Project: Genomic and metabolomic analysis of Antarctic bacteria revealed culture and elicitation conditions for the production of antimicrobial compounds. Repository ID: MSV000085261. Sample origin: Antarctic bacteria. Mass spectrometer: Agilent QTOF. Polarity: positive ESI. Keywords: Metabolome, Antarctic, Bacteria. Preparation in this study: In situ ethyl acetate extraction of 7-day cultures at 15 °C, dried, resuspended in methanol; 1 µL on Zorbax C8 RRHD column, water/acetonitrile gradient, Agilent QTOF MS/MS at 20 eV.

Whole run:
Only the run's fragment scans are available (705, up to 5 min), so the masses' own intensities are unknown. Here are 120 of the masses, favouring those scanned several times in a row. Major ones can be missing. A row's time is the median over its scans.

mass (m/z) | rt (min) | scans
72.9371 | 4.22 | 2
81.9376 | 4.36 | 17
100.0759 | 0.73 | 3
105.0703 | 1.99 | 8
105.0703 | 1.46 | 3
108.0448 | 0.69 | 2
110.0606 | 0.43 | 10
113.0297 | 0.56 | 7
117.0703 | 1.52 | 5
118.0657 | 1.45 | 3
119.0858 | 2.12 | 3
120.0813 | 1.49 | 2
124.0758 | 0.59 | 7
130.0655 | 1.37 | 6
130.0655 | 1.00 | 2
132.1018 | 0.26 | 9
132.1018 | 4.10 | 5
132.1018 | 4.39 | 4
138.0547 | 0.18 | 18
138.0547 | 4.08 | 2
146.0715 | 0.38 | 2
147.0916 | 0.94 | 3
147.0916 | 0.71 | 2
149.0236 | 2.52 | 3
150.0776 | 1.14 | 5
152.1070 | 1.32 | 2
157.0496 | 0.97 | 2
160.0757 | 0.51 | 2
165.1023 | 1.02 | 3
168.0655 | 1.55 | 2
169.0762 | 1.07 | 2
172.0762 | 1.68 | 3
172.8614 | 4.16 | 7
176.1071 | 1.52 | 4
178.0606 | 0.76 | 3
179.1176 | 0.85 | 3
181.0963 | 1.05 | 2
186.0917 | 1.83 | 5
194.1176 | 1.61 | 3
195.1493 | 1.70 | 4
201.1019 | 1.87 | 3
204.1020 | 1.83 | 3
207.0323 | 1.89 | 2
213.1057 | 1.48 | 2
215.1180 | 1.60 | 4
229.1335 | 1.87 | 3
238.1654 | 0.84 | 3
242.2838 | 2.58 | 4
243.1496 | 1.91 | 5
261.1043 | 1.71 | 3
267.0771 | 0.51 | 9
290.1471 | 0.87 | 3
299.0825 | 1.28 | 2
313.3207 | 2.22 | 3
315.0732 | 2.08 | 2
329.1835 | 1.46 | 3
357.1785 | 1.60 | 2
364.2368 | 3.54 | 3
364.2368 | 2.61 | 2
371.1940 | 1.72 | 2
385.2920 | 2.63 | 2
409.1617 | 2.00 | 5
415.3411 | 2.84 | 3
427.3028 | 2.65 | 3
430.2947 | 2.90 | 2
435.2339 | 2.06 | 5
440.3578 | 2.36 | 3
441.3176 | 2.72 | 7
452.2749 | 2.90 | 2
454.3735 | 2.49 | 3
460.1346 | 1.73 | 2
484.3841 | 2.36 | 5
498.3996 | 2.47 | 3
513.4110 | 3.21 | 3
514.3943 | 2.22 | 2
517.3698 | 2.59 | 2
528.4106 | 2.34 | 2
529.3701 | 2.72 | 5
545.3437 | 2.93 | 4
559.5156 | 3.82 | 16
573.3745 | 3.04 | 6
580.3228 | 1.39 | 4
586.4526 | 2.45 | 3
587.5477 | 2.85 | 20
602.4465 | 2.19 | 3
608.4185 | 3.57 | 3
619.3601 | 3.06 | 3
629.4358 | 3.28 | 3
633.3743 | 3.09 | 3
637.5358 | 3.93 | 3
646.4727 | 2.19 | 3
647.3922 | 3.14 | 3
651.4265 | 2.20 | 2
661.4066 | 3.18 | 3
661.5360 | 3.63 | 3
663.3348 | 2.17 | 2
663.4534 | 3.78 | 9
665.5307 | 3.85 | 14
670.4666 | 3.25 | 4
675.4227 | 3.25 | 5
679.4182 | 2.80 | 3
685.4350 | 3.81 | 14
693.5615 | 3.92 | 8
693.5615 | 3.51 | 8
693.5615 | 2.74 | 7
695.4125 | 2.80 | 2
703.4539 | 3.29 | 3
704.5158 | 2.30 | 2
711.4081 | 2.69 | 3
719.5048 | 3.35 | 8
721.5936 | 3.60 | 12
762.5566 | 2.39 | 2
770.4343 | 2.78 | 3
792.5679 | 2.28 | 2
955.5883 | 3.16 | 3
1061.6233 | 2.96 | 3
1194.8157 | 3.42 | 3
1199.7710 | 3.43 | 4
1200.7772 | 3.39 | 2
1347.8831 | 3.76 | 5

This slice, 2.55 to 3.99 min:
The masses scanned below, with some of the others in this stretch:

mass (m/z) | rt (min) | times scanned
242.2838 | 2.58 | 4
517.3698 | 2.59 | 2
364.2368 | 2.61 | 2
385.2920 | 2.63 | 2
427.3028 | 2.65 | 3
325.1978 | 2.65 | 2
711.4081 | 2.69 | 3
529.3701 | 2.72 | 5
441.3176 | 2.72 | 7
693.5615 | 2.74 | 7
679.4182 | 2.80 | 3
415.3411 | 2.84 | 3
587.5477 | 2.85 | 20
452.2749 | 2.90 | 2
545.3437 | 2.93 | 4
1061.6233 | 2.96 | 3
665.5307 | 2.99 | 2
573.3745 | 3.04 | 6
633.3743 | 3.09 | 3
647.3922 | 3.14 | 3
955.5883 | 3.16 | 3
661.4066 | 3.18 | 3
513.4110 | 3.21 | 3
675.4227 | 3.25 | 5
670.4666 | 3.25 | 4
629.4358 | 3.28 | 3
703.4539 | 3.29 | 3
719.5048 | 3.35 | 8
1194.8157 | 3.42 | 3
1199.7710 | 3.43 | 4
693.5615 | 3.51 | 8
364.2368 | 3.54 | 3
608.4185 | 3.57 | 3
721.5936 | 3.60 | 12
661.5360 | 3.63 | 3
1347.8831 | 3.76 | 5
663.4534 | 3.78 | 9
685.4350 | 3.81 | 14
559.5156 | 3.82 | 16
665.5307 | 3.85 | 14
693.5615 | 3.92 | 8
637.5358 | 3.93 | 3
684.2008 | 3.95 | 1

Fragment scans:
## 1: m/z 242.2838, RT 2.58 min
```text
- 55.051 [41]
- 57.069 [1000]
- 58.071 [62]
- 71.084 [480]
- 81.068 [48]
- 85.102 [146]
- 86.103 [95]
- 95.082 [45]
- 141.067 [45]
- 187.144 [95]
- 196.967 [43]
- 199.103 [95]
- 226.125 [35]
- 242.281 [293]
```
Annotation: Ion formula C16H36N+; adduct and structure open. (p = 0.98). Class: Organonitrogen compounds. A better scan would help confirm this.
Fragment ions:
  57.069 C4H9+
  85.102 C6H13+
  242.281 C16H36N+ precursor

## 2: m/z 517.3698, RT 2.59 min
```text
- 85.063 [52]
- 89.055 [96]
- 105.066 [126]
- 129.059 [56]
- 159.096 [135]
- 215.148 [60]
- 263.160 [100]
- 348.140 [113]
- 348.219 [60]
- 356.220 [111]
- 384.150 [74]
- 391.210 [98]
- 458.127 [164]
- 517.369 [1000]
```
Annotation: Tentative composition C26H54NaO8+. Another ion of the same compound would help confirm this.

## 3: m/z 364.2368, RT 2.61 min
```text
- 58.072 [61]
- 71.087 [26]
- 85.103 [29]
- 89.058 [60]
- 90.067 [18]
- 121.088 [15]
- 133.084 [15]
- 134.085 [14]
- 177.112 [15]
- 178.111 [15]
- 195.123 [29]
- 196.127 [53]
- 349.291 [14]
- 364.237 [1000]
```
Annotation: Tentative composition C23H30N3O+. A better scan would help confirm this.

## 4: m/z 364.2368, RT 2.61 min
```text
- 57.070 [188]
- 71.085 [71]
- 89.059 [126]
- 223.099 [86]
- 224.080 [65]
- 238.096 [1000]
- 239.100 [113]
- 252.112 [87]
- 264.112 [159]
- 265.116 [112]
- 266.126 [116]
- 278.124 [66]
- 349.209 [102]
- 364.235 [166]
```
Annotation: Likely formula C23H29N3O ([M+H]+, ion C23H30N3O+). (p = 0.84).
Structure candidates for C23H29N3O [M+H]+, most likely first:
  COC1=CC2=NC1=Cc1ccc([nH]1)CCCCCCCC(C)c1ccc2[nH]1 (17%)
  COC1=CC2=NC1=Cc1ccc([nH]1)CCCCCCCCCc1ccc2[nH]1 (10%)
  COC1=CC(c2ccc[nH]2)=NC1=Cc1[nH]c2cc1C(C)CCCCCCC2 (6%)
  COC1=CC(c2ccc[nH]2)=NC1=Cc1[nH]c2cc1CCCCCCCCC2 (4%)
  something else (63%)
Fragment ions:
  57.070 C4H9+
  71.085 C5H11+
  224.080 C13H10N3O+
  238.096 C14H12N3O+
  252.112 C15H14N3O+
  264.112 C16H14N3O+
  266.126 C16H16N3O+ (loss of C7H14)
  364.235 C23H30N3O+ precursor

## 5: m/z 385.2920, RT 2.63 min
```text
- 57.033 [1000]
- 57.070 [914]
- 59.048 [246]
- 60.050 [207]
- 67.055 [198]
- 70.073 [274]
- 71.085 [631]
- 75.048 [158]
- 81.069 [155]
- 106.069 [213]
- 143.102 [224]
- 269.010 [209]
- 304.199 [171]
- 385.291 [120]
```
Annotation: Tentatively 3,6,9,12-Tetraoxatetracosan-1-ol, CCCCCCCCCCCCOCCOCCOCCOCCO or a related isomer (C20H42O5, [M+Na]+). Another ion of the same compound would help confirm this. (p = 0.54).
Fragment ions:
  57.033 C3H5O+
  57.070 C4H9+
  59.048 C3H7O+
  67.055 C5H7+
  71.085 C5H11+
  81.069 C6H9+
  385.291 C20H42NaO5+ precursor

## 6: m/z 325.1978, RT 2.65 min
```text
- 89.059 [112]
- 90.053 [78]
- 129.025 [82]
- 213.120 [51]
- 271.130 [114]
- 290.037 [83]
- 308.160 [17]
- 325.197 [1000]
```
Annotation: Fragments with one fitting formula: 90.053 C3H8NO2+, 89.059 C4H9O2+. No confident formula. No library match.

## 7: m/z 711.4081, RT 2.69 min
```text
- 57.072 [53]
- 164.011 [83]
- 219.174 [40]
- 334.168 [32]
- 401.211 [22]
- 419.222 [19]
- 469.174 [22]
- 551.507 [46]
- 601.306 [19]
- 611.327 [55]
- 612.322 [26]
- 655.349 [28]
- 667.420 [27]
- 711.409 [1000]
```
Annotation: Losses from the precursor: CO2 to 667.420, C4H8 to 655.349. No confident formula. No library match.

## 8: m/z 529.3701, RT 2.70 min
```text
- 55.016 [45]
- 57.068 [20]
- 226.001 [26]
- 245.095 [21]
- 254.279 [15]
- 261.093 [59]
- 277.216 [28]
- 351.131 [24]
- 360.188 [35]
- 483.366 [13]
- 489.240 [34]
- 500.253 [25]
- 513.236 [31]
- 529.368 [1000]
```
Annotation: Tentative composition C29H53O8+. Another ion of the same compound would help confirm this.

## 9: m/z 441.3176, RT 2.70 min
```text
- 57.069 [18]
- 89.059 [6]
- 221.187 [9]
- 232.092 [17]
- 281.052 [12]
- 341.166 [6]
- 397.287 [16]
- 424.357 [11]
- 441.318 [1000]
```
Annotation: Likely siloxane background ion. A better scan would help confirm this. (p = 0.93)

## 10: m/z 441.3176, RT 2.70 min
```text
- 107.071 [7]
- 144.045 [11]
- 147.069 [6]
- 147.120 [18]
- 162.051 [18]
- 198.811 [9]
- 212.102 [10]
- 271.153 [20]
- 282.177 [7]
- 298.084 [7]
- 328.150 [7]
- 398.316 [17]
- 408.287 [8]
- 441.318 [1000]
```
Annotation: Likely siloxane background ion. A better scan would help confirm this. (p = 0.93)

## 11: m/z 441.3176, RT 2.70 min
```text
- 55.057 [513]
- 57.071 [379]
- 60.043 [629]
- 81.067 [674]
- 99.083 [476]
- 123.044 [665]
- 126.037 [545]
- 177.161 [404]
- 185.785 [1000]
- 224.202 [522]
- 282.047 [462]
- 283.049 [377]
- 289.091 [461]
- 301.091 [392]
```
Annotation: Tentative composition C25H45O6+. Another ion of the same compound would help confirm this. Much of the strong signal is not assigned to this ion.

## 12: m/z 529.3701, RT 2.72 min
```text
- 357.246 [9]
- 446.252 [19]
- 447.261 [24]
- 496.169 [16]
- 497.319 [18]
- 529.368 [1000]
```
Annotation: Tentative composition C29H53O8+. Another ion of the same compound would help confirm this.

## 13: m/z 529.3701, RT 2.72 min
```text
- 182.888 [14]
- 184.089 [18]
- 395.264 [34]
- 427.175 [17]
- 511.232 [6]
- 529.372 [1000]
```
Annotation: Tentative composition C29H53O8+. Another ion of the same compound would help confirm this. (p = 0.72).
Fragment ions:
  395.264 C19H39O8+
  529.372 C29H53O8+ precursor

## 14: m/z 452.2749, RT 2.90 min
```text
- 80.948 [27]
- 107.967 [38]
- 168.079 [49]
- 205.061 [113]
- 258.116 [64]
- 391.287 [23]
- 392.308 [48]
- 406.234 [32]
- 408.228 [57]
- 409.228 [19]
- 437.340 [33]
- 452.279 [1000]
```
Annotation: Likely formula C26H39NO4 ([M+Na]+, ion C26H39NNaO4+). (p = 0.89). Class: Prenol lipids. Another ion of the same compound would help confirm this.
Fragment ions:
  205.061 C13H10NaO+
  406.234 C24H33NNaO3+ (loss of C2H6O)
  452.279 C26H39NNaO4+ precursor

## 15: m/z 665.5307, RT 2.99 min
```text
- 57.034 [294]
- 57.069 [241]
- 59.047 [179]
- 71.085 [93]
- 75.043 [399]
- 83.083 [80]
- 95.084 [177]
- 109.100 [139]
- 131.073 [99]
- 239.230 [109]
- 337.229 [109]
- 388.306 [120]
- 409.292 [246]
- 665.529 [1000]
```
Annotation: Fragments with one fitting formula: 75.043 C3H7O2+, 71.085 C5H11+, 57.069 C4H9+, 57.034 C3H5O+. No confident formula. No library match.

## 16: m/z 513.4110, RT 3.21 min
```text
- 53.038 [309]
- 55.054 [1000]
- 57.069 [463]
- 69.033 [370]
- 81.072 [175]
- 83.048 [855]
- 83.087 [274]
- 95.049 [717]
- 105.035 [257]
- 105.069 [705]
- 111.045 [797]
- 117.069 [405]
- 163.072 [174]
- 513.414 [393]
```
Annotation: Fragments with one fitting formula: 83.087 C6H11+, 57.069 C4H9+, 55.054 C4H7+. No confident formula. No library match.

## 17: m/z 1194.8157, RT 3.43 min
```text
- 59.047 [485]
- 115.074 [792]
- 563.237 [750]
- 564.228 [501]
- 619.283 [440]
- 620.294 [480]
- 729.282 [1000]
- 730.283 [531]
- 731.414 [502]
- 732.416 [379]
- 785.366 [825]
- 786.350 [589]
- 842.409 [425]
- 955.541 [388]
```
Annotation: Tentative composition C73H112NO12+. Another ion of the same compound would help confirm this. (p = 0.68).
Fragment ions:
  115.074 C6H11O2+
  729.282 C41H45O12+
  730.283 C40H44NO12+
  731.414 C44H59O9+
  732.416 C47H58NO6+
  786.350 C44H52NO12+
  842.409 C48H60NO12+

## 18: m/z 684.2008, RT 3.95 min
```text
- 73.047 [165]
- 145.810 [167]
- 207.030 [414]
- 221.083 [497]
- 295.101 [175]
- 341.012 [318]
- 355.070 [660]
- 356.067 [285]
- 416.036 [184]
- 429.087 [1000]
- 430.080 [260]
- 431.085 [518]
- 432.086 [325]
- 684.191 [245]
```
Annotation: Likely siloxane background ion. A better scan would help confirm this. (p = 0.93)

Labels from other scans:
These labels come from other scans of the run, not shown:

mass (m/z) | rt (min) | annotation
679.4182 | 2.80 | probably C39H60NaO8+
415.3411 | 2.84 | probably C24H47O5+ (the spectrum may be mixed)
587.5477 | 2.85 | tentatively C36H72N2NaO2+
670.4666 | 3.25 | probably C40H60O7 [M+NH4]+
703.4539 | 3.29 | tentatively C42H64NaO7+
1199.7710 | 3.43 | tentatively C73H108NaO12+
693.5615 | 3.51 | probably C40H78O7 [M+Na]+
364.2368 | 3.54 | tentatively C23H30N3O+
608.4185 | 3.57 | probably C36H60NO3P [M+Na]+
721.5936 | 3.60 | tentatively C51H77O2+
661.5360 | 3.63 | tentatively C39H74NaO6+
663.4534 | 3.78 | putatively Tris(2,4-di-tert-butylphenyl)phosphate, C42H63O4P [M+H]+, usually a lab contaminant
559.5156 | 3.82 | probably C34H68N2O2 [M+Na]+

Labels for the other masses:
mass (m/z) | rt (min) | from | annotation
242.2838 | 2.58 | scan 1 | probably C16H36N+
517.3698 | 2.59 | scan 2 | tentatively C26H54NaO8+
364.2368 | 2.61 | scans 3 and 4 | probably C23H29N3O [M+H]+
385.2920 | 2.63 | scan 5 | tentatively 3,6,9,12-Tetraoxatetracosan-1-ol or an isomer, C20H42O5 [M+Na]+, usually a lab contaminant
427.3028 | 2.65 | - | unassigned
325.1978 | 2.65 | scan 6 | unassigned
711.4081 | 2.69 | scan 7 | unassigned
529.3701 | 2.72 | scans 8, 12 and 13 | tentatively C29H53O8+
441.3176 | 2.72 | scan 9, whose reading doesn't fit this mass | unassigned
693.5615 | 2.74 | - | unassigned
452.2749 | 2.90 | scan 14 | probably C26H39NO4 [M+Na]+
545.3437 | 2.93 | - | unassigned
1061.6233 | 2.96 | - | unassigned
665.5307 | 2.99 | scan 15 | unassigned
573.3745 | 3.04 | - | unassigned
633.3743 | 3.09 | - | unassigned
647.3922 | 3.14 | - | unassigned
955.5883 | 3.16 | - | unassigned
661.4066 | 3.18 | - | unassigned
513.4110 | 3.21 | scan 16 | unassigned
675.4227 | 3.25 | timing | probably [M+Na]+ of the molecule that gives 670.4666 (C40H60O7)
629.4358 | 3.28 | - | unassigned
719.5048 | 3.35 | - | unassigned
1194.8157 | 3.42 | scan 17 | tentatively C73H112NO12+
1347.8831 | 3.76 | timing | probably [2M+Na]+ of the molecule that gives 663.4534 (putatively Tris(2,4-di-tert-butylphenyl)phosphate), usually a lab contaminant
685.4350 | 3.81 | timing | probably [M+Na]+ of the molecule that gives 663.4534 (putatively Tris(2,4-di-tert-butylphenyl)phosphate), usually a lab contaminant
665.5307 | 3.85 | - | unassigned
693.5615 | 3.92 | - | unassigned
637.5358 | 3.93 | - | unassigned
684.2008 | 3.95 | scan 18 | probably a siloxane background ion

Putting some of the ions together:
- At 3.25 min, 2 masses probably come from one molecule, C40H60O7: 670.4666 [M+NH4]+ and 675.4227 [M+Na]+.
- At 3.78 min, 3 masses probably come from one molecule, putatively Tris(2,4-di-tert-butylphenyl)phosphate (C42H63O4P), usually a lab contaminant: 663.4534 [M+H]+, 685.4350 [M+Na]+ and 1347.8831 [2M+Na]+.